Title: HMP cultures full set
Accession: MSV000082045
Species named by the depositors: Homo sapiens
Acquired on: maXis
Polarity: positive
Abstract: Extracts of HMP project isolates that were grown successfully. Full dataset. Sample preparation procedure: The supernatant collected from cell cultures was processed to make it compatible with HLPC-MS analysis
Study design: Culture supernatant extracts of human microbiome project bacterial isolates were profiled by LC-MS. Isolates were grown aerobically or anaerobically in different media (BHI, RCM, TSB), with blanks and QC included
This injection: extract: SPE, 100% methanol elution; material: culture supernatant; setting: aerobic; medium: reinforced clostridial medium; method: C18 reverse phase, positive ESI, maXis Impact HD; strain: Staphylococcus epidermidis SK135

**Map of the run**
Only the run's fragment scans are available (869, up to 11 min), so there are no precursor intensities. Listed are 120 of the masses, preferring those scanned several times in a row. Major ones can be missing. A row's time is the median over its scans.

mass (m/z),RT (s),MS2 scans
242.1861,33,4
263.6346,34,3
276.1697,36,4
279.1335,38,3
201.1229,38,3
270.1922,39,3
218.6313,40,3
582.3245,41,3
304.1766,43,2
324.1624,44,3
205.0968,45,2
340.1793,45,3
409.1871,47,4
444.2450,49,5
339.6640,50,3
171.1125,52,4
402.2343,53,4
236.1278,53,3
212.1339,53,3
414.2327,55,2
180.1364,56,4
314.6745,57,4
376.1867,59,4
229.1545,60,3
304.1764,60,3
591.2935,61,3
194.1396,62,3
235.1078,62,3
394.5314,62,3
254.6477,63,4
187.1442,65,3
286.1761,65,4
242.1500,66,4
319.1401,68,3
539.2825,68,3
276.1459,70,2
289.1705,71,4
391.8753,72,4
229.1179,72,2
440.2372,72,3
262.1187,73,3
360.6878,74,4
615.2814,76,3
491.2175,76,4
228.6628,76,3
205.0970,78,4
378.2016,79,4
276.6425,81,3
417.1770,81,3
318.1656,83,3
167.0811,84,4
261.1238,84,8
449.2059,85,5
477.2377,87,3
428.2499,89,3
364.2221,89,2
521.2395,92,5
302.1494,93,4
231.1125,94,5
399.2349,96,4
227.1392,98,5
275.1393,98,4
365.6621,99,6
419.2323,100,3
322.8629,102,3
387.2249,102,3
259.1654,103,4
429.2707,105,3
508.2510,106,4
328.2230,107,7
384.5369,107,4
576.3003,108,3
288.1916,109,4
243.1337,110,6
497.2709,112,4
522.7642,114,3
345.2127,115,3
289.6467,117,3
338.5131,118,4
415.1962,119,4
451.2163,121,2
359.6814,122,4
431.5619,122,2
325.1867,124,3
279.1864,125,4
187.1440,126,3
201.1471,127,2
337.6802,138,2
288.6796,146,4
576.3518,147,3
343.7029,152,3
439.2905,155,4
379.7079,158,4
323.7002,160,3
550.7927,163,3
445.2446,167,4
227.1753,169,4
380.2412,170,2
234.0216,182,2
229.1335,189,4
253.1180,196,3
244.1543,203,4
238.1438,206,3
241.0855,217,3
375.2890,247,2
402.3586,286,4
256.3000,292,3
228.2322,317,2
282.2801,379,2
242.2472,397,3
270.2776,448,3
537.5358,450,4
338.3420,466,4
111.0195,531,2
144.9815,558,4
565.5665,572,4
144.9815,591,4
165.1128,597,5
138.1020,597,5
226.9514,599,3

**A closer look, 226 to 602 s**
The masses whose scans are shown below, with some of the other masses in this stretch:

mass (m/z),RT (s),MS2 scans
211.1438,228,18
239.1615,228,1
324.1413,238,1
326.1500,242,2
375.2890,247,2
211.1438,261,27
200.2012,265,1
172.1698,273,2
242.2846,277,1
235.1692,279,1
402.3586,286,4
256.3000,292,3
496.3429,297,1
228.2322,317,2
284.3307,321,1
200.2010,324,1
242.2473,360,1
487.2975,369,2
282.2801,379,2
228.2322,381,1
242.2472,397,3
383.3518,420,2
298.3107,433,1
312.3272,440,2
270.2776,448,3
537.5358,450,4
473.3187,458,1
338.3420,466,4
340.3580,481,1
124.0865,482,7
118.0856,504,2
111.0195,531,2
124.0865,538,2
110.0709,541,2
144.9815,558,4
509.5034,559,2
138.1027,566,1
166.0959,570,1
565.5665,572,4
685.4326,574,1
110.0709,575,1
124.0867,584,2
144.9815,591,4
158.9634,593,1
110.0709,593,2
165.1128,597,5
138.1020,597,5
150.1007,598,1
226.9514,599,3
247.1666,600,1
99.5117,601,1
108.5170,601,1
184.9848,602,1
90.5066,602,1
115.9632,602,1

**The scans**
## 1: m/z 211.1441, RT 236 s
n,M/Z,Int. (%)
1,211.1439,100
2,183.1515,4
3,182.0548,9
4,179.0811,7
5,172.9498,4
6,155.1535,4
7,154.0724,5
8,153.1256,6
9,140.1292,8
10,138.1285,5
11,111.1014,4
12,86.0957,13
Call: Likely formula C11H18N2O2 ([M+H]+, ion C11H19N2O2+). Class: Carboxylic acids and derivatives.
Chance of each structure for C11H18N2O2 [M+H]+: Cyclo(proline-leucine), CC(C)CC1NC(=O)C2CCCN2C1=O, p=0.35; CCCCC1NC(=O)C2CCCN2C1=O, p=0.06; other, p=0.59
Fragment ions: 211.1439 C11H19N2O2+ (precursor); 155.1535 C9H19N2+; 154.0724 C7H10N2O2+•; 153.1256 C10H17O+; 86.0957 C5H12N+

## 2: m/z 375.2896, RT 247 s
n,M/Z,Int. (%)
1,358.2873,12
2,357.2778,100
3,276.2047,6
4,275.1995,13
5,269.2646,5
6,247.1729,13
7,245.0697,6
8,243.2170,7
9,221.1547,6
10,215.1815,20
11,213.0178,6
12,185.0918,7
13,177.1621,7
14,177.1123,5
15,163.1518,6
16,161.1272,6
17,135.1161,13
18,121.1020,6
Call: The ion is C24H39O3+. Class: Steroids and steroid derivatives.
Fragment ions: 358.2873 C24H38O2+•; 357.2778 C24H37O2+; 275.1995 C18H27O2+; 177.1621 C13H21+; 135.1161 C10H15+

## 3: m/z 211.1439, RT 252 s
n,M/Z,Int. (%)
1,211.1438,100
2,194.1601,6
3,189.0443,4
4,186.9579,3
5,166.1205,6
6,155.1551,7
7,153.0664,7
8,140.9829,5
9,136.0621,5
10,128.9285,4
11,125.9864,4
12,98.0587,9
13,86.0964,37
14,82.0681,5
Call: Likely formula C11H18N2O2 ([M+H]+, ion C11H19N2O2+).
Fragment ions: 211.1438 C11H19N2O2+ (precursor); 153.0664 C7H9N2O2+; 136.0621 C7H8N2O+•; 98.0587 C5H8NO+; 86.0964 C5H12N+

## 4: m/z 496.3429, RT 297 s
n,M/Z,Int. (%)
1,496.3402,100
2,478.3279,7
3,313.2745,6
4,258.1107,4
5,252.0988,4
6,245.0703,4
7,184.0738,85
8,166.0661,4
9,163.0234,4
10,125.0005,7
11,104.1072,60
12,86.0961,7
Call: Level 3: C24H50NO7P | [M+H]+ | LPC 16:0 or isomer. (lysophosphatidylcholine).
Fragment ions: 496.3402 C24H51NO7P+ (precursor); 478.3279 C24H49NO6P+; 313.2745 C19H37O3+; 125.0005 C2H6O4P+; 104.1072 C5H14NO+; 86.0961 C5H12N+

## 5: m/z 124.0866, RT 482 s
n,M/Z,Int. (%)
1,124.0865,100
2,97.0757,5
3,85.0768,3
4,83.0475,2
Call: Likely formula C6H9N3 ([M+H]+, ion C6H10N3+).
Chance of each structure for C6H9N3 [M+H]+: 2-(1-cyanoethylamino)propanenitrile, CC(C#N)NC(C)C#N, p=0.08; 5,6-dimethylpyrazin-2-amine, Cc1ncc(N)nc1C, p=0.04; other, p=0.88
Fragment ions: 124.0865 C6H10N3+ (precursor); 97.0757 C5H9N2+; 85.0768 C4H9N2+

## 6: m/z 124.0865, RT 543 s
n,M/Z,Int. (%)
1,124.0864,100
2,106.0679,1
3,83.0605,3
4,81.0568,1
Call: The ion is C6H10N3+.
Fragment ions: 124.0864 C6H10N3+ (precursor); 83.0605 C4H7N2+

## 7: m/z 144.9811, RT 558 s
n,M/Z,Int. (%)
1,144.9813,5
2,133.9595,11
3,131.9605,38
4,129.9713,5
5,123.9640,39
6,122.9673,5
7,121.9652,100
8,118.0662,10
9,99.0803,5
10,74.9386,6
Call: Likely inorganic or metal-containing ion.

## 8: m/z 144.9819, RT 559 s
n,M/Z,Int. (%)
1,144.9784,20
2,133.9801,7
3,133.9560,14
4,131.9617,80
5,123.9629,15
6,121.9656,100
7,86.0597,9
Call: Likely inorganic or metal-containing ion.

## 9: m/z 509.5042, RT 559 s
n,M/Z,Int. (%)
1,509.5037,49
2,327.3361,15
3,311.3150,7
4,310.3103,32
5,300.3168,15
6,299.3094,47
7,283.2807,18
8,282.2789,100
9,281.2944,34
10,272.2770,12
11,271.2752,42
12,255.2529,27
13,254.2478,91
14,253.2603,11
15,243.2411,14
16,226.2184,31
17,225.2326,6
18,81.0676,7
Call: Likely formula C32H64N2O2 ([M+H]+, ion C32H65N2O2+). Class: Fatty Acyls.
Chance of each structure for C32H64N2O2 [M+H]+: N-[2-(tetradecanoylamino)ethyl]hexadecanamide, CCCCCCCCCCCCCCCC(=O)NCCNC(=O)CCCCCCCCCCCCC, p=0.50; other, p=0.50
Fragment ions: 509.5037 C32H65N2O2+ (precursor); 327.3361 C20H43N2O+; 310.3103 C20H40NO+; 282.2789 C18H36NO+; 281.2944 C18H37N2+; 271.2752 C16H35N2O+; 254.2478 C16H32NO+; 243.2411 C14H31N2O+; 225.2326 C14H29N2+

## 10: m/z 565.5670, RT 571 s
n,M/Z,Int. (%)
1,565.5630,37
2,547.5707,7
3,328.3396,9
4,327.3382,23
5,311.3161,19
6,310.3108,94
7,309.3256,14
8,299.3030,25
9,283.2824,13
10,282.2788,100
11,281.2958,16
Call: [M+H]+ of C36H72N2O2; probably N-[2-(hexadecanoylamino)ethyl]octadecanamide, CCCCCCCCCCCCCCCCCC(=O)NCCNC(=O)CCCCCCCCCCCCCCC or a near isomer.
Fragment ions: 565.5630 C36H73N2O2+ (precursor); 327.3382 C20H43N2O+; 310.3108 C20H40NO+; 309.3256 C20H41N2+; 299.3030 C18H39N2O+; 282.2788 C18H36NO+; 281.2958 C18H37N2+

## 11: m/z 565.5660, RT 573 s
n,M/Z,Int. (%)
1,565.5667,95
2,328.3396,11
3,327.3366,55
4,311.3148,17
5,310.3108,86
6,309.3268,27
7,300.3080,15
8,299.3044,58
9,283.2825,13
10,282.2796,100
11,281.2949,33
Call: [M+H]+ of C36H72N2O2; probably N-[2-(hexadecanoylamino)ethyl]octadecanamide, CCCCCCCCCCCCCCCCCC(=O)NCCNC(=O)CCCCCCCCCCCCCCC or a near isomer. Class: Fatty Acyls.
Fragment ions: 565.5667 C36H73N2O2+ (precursor); 327.3366 C20H43N2O+; 310.3108 C20H40NO+; 309.3268 C20H41N2+; 299.3044 C18H39N2O+; 282.2796 C18H36NO+; 281.2949 C18H37N2+

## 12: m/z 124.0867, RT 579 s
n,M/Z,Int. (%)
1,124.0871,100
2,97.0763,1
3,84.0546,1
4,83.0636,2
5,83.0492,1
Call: The ion is C6H10N3+.

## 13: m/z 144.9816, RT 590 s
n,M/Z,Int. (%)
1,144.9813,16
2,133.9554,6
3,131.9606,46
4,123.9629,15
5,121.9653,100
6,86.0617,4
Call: Likely inorganic or metal-containing ion.

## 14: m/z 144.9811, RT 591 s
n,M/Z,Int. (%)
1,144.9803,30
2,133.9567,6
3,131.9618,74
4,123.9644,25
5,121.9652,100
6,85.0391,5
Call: Likely inorganic or metal-containing ion.

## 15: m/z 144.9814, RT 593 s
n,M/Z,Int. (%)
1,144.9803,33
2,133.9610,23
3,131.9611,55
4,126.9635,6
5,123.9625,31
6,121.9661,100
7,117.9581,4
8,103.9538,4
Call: Likely inorganic or metal-containing ion.

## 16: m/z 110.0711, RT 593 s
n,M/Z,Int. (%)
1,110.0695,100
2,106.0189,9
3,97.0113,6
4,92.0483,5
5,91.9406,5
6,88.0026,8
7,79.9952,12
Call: Likely formula C5H7N3 ([M+H]+, ion C5H8N3+).

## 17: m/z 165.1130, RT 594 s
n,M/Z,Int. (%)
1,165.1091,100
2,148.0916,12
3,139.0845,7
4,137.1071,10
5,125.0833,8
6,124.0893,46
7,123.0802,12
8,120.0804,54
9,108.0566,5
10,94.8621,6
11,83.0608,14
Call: Small ions: 137.1071 C8H13N2+, 83.0608 C4H7N2+.

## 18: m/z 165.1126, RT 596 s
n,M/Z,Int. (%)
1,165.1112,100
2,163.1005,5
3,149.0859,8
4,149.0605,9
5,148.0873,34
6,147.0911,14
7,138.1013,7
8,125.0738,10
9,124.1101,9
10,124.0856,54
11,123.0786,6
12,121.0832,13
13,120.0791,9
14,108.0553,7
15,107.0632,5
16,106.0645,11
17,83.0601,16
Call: Formula candidates: C8H13N4+ 0.95. Assuming C8H13N4+: peaks explained: 148.0873 C8H10N3+, 138.1013 C7H12N3+, 124.0856 C6H10N3+, 108.0553 C5H6N3+, 106.0645 C7H8N+, 83.0601 C4H7N2+. Mass differences fit HCN to 138.1013.

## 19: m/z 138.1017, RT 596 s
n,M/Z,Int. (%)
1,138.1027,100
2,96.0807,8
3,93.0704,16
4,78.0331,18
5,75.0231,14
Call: Likely formula C7H11N3 ([M+H]+, ion C7H12N3+).
Chance of each structure for C7H11N3 [M+H]+: 2,4,6-triaminotoluene, Cc1c(N)cc(N)cc1N, p=0.37; N-[1-(methyldiazenyl)ethyl]but-3-en-1-yn-1-amine, C=CC#CNC(C)N=NC, p=0.05; [(aminodiazenyl)-cyclopropylmethylidene]cyclopropane, NN=NC(=C1CC1)C1CC1, p=0.04; 6,7-diazabicyclo[3.2.2]non-6-en-3-imine, N=C1CC2CCC(C1)N=N2, p=0.03; other, p=0.51
Fragment ions: 138.1027 C7H12N3+ (precursor); 96.0807 C6H10N+; 78.0331 C5H4N+

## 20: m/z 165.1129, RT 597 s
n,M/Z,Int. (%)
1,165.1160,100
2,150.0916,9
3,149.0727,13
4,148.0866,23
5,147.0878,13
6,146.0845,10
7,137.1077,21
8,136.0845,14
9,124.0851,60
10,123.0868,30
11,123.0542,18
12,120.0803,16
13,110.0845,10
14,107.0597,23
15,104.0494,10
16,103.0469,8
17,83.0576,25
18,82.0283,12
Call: Mass differences fit NH3 to 148.0866. Small ions: 137.1077 C8H13N2+, 107.0597 C6H7N2+, 104.0494 C7H6N+.

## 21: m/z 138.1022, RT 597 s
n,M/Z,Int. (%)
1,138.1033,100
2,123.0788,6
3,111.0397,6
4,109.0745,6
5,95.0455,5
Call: Likely formula C7H11N3 ([M+H]+, ion C7H12N3+).
Fragment ions: 138.1033 C7H12N3+ (precursor); 123.0788 C6H9N3+•; 109.0745 C6H9N2+

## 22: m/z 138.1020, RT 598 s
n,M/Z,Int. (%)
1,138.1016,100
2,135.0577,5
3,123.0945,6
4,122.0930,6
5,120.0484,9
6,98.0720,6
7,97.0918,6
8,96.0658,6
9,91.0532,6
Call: The ion is C7H12N3+. A better scan would help confirm this.

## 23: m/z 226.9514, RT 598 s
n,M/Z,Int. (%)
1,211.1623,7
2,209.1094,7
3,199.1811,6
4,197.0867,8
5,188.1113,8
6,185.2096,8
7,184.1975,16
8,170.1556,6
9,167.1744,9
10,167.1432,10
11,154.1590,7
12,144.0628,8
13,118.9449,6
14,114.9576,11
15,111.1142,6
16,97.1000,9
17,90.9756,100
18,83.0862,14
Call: Likely salt cluster ion. A better scan would help confirm this.

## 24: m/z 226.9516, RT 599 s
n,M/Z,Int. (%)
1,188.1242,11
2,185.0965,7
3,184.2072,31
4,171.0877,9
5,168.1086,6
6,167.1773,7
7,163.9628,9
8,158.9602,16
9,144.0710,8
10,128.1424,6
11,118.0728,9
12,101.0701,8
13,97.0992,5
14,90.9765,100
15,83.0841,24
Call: Likely salt cluster ion.

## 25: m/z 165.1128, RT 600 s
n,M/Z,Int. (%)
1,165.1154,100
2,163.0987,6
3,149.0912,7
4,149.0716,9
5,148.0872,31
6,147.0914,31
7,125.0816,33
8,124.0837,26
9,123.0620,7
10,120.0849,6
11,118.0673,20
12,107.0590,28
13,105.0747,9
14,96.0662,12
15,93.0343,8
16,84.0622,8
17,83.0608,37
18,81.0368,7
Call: Possibly a dimer of the ion at 83.0608. Small ions: 83.0608 C4H7N2+.

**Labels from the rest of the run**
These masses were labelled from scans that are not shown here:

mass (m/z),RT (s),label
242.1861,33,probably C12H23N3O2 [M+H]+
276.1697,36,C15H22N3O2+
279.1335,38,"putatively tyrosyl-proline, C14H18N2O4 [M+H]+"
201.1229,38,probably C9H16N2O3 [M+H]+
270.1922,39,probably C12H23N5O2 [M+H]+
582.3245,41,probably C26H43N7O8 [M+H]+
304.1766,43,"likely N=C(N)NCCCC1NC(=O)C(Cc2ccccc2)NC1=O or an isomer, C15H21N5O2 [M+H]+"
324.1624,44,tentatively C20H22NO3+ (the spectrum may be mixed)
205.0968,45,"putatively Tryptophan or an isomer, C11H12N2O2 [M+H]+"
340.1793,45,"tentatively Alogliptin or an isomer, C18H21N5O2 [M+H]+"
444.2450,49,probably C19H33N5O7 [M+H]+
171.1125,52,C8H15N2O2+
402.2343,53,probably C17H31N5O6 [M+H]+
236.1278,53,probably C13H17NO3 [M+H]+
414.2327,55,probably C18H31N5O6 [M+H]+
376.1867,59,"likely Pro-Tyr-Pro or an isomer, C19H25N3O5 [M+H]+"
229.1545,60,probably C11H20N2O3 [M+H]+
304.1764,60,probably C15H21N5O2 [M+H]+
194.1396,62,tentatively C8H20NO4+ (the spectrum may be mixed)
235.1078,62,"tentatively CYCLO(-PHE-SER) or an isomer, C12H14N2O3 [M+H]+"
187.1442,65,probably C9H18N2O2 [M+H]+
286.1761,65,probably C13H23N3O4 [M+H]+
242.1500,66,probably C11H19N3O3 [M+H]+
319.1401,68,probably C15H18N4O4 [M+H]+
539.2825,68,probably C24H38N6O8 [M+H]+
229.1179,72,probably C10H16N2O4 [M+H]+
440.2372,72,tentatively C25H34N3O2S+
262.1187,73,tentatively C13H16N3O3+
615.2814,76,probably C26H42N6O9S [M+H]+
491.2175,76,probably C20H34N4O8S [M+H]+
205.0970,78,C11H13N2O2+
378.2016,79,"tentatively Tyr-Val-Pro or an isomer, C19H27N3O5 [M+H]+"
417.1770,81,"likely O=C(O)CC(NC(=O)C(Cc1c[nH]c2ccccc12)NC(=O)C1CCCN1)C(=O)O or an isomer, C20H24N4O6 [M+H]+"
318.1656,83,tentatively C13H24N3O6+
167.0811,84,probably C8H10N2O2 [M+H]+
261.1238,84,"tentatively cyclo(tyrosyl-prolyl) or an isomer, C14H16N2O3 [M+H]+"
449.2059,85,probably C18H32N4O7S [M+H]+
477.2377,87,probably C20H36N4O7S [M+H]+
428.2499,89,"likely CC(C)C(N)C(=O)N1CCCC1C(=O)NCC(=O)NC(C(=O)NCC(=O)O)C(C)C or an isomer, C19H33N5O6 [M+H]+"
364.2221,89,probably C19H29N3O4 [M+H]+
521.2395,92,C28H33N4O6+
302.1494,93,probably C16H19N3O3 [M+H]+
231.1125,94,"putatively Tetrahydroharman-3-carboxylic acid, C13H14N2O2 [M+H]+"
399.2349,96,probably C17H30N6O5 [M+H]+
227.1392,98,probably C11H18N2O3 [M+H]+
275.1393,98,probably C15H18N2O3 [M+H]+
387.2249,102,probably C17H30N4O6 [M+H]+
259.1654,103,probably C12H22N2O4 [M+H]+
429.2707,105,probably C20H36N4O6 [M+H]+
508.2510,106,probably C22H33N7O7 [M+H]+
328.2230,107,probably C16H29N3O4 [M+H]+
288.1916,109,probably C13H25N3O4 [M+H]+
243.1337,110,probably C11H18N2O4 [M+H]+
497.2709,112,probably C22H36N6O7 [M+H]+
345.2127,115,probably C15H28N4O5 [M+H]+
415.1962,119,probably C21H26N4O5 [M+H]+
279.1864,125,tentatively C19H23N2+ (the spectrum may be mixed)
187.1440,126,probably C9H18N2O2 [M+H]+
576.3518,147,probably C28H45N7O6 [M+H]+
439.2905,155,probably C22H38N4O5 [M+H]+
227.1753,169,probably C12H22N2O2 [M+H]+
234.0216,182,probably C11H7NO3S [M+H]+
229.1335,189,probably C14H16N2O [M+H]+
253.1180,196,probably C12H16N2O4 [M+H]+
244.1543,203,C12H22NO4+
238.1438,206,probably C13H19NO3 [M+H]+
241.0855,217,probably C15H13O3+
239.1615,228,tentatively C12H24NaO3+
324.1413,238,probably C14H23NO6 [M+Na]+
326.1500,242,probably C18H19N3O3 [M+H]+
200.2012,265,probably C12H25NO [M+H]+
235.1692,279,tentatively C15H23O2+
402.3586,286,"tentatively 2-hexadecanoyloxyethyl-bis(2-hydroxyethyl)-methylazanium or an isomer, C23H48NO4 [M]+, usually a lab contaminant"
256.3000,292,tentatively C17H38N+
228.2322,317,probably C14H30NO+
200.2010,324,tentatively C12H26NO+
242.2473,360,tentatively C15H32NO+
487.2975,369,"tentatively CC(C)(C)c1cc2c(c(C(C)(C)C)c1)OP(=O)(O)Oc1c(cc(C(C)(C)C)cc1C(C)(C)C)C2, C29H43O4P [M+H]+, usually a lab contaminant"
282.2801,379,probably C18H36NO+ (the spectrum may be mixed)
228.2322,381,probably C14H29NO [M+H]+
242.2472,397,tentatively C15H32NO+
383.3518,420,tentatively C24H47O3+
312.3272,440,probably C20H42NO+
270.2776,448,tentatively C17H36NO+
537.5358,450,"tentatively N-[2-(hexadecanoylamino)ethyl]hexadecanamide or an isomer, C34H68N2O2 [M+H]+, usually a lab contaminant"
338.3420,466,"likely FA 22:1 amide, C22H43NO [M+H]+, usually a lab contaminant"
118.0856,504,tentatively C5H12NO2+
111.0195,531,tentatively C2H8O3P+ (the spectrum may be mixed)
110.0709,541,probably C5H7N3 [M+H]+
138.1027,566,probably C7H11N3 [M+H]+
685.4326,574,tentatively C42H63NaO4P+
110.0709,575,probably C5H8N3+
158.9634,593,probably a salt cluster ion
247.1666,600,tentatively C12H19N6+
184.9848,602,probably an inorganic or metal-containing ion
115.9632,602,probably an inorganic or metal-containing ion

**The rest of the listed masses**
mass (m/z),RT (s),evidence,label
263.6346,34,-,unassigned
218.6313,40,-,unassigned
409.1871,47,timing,probably [2M+H]+ of the molecule that gives 205.0968 (putatively Tryptophan or an isomer)
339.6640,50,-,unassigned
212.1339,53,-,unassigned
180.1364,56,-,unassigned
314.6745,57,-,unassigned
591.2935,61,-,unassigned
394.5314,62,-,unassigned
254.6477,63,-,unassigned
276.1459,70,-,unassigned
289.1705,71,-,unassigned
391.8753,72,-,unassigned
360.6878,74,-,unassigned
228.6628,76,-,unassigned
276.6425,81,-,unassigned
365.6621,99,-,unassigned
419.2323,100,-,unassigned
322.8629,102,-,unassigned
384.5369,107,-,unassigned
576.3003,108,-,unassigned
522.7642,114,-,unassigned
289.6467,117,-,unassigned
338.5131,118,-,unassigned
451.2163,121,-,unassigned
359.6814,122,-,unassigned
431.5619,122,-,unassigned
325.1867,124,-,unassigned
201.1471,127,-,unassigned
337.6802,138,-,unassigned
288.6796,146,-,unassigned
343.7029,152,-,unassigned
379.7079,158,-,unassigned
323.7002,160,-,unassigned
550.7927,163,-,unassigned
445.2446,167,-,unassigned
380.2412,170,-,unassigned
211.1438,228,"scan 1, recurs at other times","probably C11H18N2O2 [M+H]+ (perhaps background, or a peak's tail)"
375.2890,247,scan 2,C24H39O3+
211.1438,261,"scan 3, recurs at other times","probably C11H18N2O2 [M+H]+ (perhaps background, or a peak's tail)"
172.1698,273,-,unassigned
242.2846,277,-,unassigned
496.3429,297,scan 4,"tentatively LPC 16:0 or an isomer, C24H50NO7P [M+H]+"
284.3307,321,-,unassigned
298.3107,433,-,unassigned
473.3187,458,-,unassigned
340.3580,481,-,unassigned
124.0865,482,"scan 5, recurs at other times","probably C6H9N3 [M+H]+ (perhaps background, or a peak's tail)"
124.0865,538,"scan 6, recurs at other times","C6H10N3+ (perhaps background, or a peak's tail)"
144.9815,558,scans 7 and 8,probably an inorganic or metal-containing ion
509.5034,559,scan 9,probably C32H64N2O2 [M+H]+
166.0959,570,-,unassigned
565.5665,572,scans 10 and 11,"likely N-[2-(hexadecanoylamino)ethyl]octadecanamide or an isomer, C36H72N2O2 [M+H]+, usually a lab contaminant"
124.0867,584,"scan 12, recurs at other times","probably C6H10N3+ (perhaps background, or a peak's tail)"
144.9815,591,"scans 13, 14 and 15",probably an inorganic or metal-containing ion
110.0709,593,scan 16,probably C5H7N3 [M+H]+
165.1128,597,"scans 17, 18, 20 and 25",unassigned
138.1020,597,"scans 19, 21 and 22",probably C7H11N3 [M+H]+
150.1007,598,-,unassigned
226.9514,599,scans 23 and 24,probably a salt cluster ion
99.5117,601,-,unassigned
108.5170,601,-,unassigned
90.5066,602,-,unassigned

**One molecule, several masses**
- At 45 s, 2 masses probably come from one molecule, putatively Tryptophan or an isomer (C11H12N2O2): 205.0968 [M+H]+ and 409.1871 [2M+H]+.